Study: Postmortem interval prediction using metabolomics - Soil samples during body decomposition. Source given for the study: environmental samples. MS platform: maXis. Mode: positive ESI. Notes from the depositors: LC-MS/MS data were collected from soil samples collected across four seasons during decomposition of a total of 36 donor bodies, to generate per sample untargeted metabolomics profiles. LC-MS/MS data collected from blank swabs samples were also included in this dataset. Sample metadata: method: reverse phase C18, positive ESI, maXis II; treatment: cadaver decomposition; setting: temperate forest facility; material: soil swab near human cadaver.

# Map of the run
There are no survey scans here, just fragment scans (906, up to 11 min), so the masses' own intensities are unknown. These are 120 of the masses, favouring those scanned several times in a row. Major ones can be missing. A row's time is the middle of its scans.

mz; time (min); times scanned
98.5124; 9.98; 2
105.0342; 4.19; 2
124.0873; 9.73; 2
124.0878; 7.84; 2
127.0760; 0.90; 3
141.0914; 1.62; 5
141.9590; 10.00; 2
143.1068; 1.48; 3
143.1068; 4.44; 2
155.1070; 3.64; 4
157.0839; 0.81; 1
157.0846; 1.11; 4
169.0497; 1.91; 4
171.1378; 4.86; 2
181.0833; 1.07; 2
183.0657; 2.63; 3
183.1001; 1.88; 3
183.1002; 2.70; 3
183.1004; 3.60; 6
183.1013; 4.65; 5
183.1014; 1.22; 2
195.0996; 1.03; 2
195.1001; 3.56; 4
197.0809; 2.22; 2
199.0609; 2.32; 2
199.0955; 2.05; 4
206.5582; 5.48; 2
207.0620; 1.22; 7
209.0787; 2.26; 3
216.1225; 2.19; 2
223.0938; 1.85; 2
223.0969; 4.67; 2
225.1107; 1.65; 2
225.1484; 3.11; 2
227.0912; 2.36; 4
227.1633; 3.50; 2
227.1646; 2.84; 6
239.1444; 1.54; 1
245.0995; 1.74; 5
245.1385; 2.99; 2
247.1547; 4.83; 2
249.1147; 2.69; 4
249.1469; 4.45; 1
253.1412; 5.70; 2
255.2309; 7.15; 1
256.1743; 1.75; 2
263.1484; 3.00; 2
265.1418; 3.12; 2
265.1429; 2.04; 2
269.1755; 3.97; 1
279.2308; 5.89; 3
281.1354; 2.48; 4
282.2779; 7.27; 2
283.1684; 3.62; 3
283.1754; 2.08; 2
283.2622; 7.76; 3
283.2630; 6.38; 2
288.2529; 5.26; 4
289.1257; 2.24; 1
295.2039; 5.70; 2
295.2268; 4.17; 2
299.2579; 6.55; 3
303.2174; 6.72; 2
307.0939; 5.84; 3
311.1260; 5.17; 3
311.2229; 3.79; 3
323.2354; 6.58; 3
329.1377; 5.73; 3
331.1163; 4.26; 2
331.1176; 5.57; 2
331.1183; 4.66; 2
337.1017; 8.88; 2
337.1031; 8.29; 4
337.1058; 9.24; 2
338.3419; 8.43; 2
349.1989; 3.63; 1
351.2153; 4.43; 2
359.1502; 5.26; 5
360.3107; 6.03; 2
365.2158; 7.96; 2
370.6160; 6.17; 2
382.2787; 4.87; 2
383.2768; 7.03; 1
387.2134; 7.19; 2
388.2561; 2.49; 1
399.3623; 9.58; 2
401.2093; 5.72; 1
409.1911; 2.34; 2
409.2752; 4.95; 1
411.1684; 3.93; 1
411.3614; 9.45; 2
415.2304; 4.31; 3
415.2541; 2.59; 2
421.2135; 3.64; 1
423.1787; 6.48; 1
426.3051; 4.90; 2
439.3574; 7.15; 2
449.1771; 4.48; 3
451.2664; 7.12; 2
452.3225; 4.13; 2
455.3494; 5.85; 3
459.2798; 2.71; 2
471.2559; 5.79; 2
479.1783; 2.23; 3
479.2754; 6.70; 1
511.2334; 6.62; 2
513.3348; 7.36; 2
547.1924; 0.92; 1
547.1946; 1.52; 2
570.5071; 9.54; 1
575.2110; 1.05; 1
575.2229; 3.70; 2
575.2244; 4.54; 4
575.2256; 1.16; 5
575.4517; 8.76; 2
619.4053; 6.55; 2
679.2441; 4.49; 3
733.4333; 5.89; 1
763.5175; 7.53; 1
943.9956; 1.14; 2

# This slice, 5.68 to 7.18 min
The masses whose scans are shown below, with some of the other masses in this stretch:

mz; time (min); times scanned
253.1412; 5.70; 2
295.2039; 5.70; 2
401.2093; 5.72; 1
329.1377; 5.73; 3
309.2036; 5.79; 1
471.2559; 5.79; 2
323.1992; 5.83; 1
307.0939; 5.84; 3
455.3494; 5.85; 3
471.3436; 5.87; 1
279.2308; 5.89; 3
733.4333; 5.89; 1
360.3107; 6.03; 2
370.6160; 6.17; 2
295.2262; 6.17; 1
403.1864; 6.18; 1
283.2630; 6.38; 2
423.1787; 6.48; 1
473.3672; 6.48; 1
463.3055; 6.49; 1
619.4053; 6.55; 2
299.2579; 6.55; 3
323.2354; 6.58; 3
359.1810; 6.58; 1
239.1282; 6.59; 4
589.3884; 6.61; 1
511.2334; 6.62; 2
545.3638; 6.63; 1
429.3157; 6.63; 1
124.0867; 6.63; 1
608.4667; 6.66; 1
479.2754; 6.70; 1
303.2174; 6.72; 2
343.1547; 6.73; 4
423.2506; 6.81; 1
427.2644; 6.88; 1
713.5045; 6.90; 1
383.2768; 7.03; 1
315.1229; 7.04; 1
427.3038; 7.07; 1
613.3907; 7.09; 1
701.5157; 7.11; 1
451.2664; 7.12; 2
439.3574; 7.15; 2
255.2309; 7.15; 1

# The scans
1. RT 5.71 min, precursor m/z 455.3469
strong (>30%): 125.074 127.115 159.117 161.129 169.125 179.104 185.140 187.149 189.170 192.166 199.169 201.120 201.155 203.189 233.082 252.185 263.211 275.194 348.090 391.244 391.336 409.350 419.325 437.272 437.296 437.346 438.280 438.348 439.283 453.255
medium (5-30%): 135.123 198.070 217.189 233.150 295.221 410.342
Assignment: Best ion formula, uncertain: C30H47O3+. This scan alone may not settle the call. Some main peaks are unassigned, so the spectrum may be mixed.

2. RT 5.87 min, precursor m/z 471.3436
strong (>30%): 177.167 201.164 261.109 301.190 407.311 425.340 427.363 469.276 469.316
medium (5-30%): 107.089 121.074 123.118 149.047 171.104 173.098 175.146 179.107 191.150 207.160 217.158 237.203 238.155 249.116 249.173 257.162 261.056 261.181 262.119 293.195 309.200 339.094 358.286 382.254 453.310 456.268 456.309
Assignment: Best ion formula, uncertain: C30H47O4+. This scan alone may not settle the call.

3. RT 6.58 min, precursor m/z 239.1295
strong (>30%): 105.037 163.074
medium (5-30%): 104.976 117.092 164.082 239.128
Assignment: C13H19O4+; most likely C13H18O4 as [M+H]+. No structure assigned. (p = 0.88). Likely class: Benzene and substituted derivatives.
Assigned peaks:
- 117.092 C6H13O2+
- 163.074 C10H11O2+ (loss of C3H8O2)
- 239.128 C13H19O4+ precursor
Structure candidates for C13H18O4 [M+H]+, most likely first:
- 3-(3-hydroxypropoxy)propyl benzoate, O=C(OCCCOCCCO)c1ccccc1, p=17%
- 1-(2-hydroxypropoxy)propan-2-yl benzoate, CC(O)COCC(C)OC(=O)c1ccccc1, p=9%
- 1-(1-hydroxypropan-2-yloxy)propan-2-yl benzoate, CC(CO)OCC(C)OC(=O)c1ccccc1, p=7%
- 2-(2-hydroxypropoxy)propyl benzoate, CC(O)COC(C)COC(=O)c1ccccc1, p=6%
- not listed, p=61%

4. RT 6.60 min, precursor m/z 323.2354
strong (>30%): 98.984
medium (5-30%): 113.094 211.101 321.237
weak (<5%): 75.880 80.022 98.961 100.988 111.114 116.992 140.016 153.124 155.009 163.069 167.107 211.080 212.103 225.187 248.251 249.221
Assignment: C16H36O4P+; most likely C16H35O4P as [M+H]+. No structure assigned. This scan alone may not settle the call. (p = 0.77).
Assigned peaks:
- 98.984 H4O4P+
Structure candidates for C16H35O4P [M+H]+, most likely first:
- Bis(2-ethylhexyl) phosphate, CCCCC(CC)COP(=O)(O)OCC(CC)CCCC, p=18%
- not listed, p=82%

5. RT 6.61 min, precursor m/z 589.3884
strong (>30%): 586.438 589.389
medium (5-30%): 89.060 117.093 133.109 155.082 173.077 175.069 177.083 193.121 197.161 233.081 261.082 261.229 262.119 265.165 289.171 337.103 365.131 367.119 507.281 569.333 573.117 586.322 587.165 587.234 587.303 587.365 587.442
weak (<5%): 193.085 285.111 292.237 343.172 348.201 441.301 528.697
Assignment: Small ions: 117.093 C6H13O2+, 89.060 C4H9O2+.

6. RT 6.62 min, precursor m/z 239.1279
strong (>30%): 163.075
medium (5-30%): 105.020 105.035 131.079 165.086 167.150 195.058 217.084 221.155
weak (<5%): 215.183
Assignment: C13H19O4+; most likely C13H18O4 as [M+H]+. No structure assigned. (p = 0.91). Likely class: Benzene and substituted derivatives. This scan alone may not settle the call.
Assigned peaks:
- 105.020 C3H5O4+
- 105.035 C7H5O+
- 163.075 C10H11O2+ (loss of C3H8O2)

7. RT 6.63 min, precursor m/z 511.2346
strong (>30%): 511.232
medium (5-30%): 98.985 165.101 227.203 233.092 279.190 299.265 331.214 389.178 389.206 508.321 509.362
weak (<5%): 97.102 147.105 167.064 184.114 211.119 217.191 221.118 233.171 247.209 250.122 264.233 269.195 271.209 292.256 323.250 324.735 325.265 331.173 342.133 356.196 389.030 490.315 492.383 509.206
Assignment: Precursor loses C6H12O6 to 331.173. Small ions: 97.102 C7H13+.

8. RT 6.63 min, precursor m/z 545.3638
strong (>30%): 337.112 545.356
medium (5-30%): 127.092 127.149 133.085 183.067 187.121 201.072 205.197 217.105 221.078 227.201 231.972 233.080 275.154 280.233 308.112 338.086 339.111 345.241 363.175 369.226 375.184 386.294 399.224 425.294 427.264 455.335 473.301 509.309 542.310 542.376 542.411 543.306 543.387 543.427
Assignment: Small ions: 127.149 C9H19+.

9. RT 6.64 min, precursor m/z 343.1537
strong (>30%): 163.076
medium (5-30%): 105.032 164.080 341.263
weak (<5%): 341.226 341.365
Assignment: [M+H]+ of C20H22O5, probably Di(propylene glycol) dibenzoate, CC(COCC(C)OC(=O)c1ccccc1)OC(=O)c1ccccc1. This scan alone may not settle the call. (p = 0.77).
Assigned peaks:
- 105.032 C7H5O+ benzoyl
- 163.076 C10H11O2+ (*CC(C)OC(=O)c1ccccc1)
Structure candidates for C20H22O5 [M+H]+, most likely first:
- Di(propylene glycol) dibenzoate, CC(COCC(C)OC(=O)c1ccccc1)OC(=O)c1ccccc1, p=77%
- 2-(2-benzoyloxypropoxy)propyl benzoate, CC(COC(=O)c1ccccc1)OCC(C)OC(=O)c1ccccc1, p=3%
- not listed, p=20%

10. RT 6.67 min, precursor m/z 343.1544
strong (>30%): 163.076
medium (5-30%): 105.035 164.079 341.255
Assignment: [M+H]+ of C20H22O5, probably Di(propylene glycol) dibenzoate, CC(COCC(C)OC(=O)c1ccccc1)OC(=O)c1ccccc1. This scan alone may not settle the call. (p = 0.77).
Assigned peaks:
- 105.035 C7H5O+ benzoyl
- 163.076 C10H11O2+ (*CC(C)OC(=O)c1ccccc1)
Structure candidates for C20H22O5 [M+H]+, most likely first:
- Di(propylene glycol) dibenzoate, CC(COCC(C)OC(=O)c1ccccc1)OC(=O)c1ccccc1, p=77%
- 2-(2-benzoyloxypropoxy)propyl benzoate, CC(COC(=O)c1ccccc1)OCC(C)OC(=O)c1ccccc1, p=3%
- not listed, p=20%

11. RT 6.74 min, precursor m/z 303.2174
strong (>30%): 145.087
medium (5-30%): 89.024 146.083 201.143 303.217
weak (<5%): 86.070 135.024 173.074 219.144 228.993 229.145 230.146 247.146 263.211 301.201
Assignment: Tentatively dibutyl 2-butoxybutanedioate, CCCCOC(=O)CC(OCCCC)C(=O)OCCCC (C16H30O5, [M+H]+). This scan alone may not settle the call. (p = 0.64).
Assigned peaks:
- 89.024 C3H5O3+
- 145.087 C7H13O3+
- 303.217 C16H31O5+ precursor
Structure candidates for C16H30O5 [M+H]+, most likely first:
- dibutyl 2-butoxybutanedioate, CCCCOC(=O)CC(OCCCC)C(=O)OCCCC, p=64%
- not listed, p=36%

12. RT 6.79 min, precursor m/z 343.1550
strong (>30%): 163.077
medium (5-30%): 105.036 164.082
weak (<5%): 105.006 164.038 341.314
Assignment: Tentatively Di(propylene glycol) dibenzoate, CC(COCC(C)OC(=O)c1ccccc1)OC(=O)c1ccccc1 (C20H22O5, [M+H]+). (p = 0.57). Likely class: Benzene and substituted derivatives. This scan alone may not settle the call.
Assigned peaks:
- 163.077 C10H11O2+
Structure candidates for C20H22O5 [M+H]+, most likely first:
- Di(propylene glycol) dibenzoate, CC(COCC(C)OC(=O)c1ccccc1)OC(=O)c1ccccc1, p=57%
- 2-(2-benzoyloxypropoxy)propyl benzoate, CC(COC(=O)c1ccccc1)OCC(C)OC(=O)c1ccccc1, p=10%
- 3-(3-benzoyloxypropoxy)propyl benzoate, O=C(OCCCOCCCOC(=O)c1ccccc1)c1ccccc1, p=9%
- 2-(1-benzoyloxypropan-2-yloxy)propyl benzoate, CC(COC(=O)c1ccccc1)OC(C)COC(=O)c1ccccc1, p=8%
- not listed, p=16%

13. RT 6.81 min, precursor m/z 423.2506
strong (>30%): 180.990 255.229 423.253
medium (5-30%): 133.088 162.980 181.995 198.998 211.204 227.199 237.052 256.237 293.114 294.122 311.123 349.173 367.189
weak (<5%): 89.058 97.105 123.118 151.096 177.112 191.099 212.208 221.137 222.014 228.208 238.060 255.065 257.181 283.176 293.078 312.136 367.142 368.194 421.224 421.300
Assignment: Best ion formula, uncertain: C20H40O7P+. (p = 0.58).
Assigned peaks:
- 162.980 C4H4O5P+
- 180.990 C4H6O6P+
- 198.998 C4H8O7P+
- 211.204 C14H27O+
- 227.199 C14H27O2+
- 237.052 C8H14O6P+
- 255.065 C8H16O7P+
- 255.229 C16H31O2+
- 293.114 C12H22O6P+
- 311.123 C12H24O7P+
- 367.189 C16H32O7P+ (loss of C4H8)
- 423.253 C20H40O7P+ precursor
Structure candidates for C20H39O7P [M+H]+, most likely first:
- dibutyl 2-dibutoxyphosphorylbutanedioate, CCCCOC(=O)CC(C(=O)OCCCC)P(=O)(OCCCC)OCCCC, p=38%
- not listed, p=62%

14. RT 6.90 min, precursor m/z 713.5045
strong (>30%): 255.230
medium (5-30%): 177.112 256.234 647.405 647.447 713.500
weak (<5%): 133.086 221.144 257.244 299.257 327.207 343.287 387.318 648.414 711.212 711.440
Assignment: Best ion formula, uncertain: C36H73O13+. (p = 0.54).
Assigned peaks:
- 133.086 C6H13O3+
- 177.112 C8H17O4+
- 255.230 C16H31O2+
- 713.500 C36H73O13+ precursor
Structure candidates for C36H72O13 [M+H]+, most likely first:
- CCCCCCCCCCCCCC(=O)OCCOCCOCCOCCOCCOCCOCCOCCOCCOCCOCCO, p=14%
- not listed, p=86%

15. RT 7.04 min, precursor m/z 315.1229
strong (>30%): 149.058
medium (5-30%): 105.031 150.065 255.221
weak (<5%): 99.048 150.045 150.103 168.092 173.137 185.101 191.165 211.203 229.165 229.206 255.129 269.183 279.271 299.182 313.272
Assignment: [M+H]+ of C18H18O5, probably Diethylene glycol dibenzoate, O=C(OCCOCCOC(=O)c1ccccc1)c1ccccc1. (p = 0.84).
Assigned peaks:
- 149.058 C9H9O2+ (*CCOC(=O)c1ccccc1)
Structure candidates for C18H18O5 [M+H]+, most likely first:
- Diethylene glycol dibenzoate, O=C(OCCOCCOC(=O)c1ccccc1)c1ccccc1, p=84%
- not listed, p=16%

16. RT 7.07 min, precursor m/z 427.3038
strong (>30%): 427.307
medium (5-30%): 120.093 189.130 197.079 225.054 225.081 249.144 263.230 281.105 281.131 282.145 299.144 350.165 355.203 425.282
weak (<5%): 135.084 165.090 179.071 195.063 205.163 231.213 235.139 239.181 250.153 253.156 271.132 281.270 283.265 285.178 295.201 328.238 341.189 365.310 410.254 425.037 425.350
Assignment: Best ion formula, uncertain: C22H44NaO6+. This ion alone may not settle the call.

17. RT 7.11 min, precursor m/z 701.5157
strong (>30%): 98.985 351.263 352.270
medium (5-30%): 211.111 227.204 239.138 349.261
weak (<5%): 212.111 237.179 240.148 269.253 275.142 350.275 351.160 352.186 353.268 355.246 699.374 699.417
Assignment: Best ion formula, uncertain: C36H79O8P2+. (p = 0.85).
Assigned peaks:
- 98.985 H4O4P+
- 351.263 C18H40O4P+

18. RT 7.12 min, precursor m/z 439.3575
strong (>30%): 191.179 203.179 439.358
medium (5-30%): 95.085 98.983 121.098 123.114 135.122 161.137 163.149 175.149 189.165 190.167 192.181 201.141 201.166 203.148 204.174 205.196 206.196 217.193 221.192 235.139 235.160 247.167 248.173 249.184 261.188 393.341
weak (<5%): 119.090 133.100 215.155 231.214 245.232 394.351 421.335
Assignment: Composition C30H47O2+; not identified further. (p = 0.97). Likely class: Prenol lipids.
Assigned peaks:
- 95.085 C7H11+
- 133.100 C10H13+
- 163.149 C12H19+
- 175.149 C13H19+
- 189.165 C14H21+
- 191.179 C14H23+
- 203.179 C15H23+
- 205.196 C15H25+
- 217.193 C16H25+
- 221.192 C15H25O+
- 247.167 C16H23O2+
- 249.184 C16H25O2+
- 439.358 C30H47O2+ precursor
Structure candidates for C30H48O3 [M+H-H2O]+, most likely first:
- Maprounic acid b805169k075, CC1CCC2(C)CCC3(C)C(=CCC4C5(C)CCC(O)C(C)(C)C5CCC43C)C2C1C(=O)O, p=15%
- Ursolic acid (Malol), CC1CC(C(=O)O)C2CCC3(C)C(=CCC4C5(C)CCC(O)C(C)(C)C5CCC43C)C2C1C, p=8%
- Dulcioic acid, CC1C(C(=O)O)CCC2(C)CCC3(C)C(=CCC4C5(C)CCC(O)C(C)(C)C5CCC43C)C12, p=6%
- CC1CCC2(C(=O)O)CCC3(C)C4=CCC5C(C)(C)C(O)CCC5(C)C4CCC3(C)C2C1C, p=4%
- CC(C)C1CCC2C3=CCC4C5(C)CCC(O)C(C)(C)C5CCC4(C)C3(C)CCC21C(=O)O, p=4%
- not listed, p=63%

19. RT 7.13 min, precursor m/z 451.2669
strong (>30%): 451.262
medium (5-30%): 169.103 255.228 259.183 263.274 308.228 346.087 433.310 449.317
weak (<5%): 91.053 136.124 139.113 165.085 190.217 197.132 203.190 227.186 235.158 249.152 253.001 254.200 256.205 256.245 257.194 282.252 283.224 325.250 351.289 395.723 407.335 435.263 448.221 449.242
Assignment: Best ion formula, uncertain: C23H40NaO7+. This ion alone may not settle the call.

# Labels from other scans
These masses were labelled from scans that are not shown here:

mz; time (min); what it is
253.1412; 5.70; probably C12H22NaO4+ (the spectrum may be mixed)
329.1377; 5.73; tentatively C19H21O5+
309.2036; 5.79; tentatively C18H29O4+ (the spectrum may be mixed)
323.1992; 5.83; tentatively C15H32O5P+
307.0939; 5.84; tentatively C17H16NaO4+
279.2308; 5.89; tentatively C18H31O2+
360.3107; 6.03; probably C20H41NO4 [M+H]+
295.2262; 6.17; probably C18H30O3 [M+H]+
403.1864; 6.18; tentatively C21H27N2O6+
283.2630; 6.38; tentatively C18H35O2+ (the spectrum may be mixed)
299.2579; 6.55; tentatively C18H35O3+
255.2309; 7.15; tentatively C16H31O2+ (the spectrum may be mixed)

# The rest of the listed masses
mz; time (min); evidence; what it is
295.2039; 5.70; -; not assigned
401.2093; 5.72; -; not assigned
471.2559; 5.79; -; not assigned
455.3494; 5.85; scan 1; tentatively C30H47O3+ (the spectrum may be mixed)
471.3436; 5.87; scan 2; tentatively C30H47O4+
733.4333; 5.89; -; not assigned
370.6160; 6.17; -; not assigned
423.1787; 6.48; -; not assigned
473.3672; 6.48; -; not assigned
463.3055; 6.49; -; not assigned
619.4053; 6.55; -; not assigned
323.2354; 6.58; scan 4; probably C16H35O4P [M+H]+
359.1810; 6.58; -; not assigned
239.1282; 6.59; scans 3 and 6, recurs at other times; probably C13H18O4 [M+H]+ (perhaps background, or a peak's tail)
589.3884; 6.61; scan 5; not assigned
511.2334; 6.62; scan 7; not assigned
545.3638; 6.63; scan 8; not assigned
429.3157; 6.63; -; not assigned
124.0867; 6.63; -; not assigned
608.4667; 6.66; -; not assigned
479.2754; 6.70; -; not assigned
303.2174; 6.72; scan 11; tentatively dibutyl 2-butoxybutanedioate, C16H30O5 [M+H]+, usually a lab contaminant
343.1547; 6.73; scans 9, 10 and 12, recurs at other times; likely Di(propylene glycol) dibenzoate, C20H22O5 [M+H]+, usually a lab contaminant (perhaps background, or a peak's tail)
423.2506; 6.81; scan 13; tentatively C20H40O7P+
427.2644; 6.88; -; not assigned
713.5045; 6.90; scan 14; tentatively C36H73O13+
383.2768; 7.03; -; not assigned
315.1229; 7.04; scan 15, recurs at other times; likely Diethylene glycol dibenzoate, C18H18O5 [M+H]+, usually a lab contaminant (perhaps background, or a peak's tail)
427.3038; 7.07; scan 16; tentatively C22H44NaO6+
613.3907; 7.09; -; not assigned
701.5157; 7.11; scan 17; tentatively C36H79O8P2+
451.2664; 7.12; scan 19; tentatively C23H40NaO7+
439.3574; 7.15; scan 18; C30H47O2+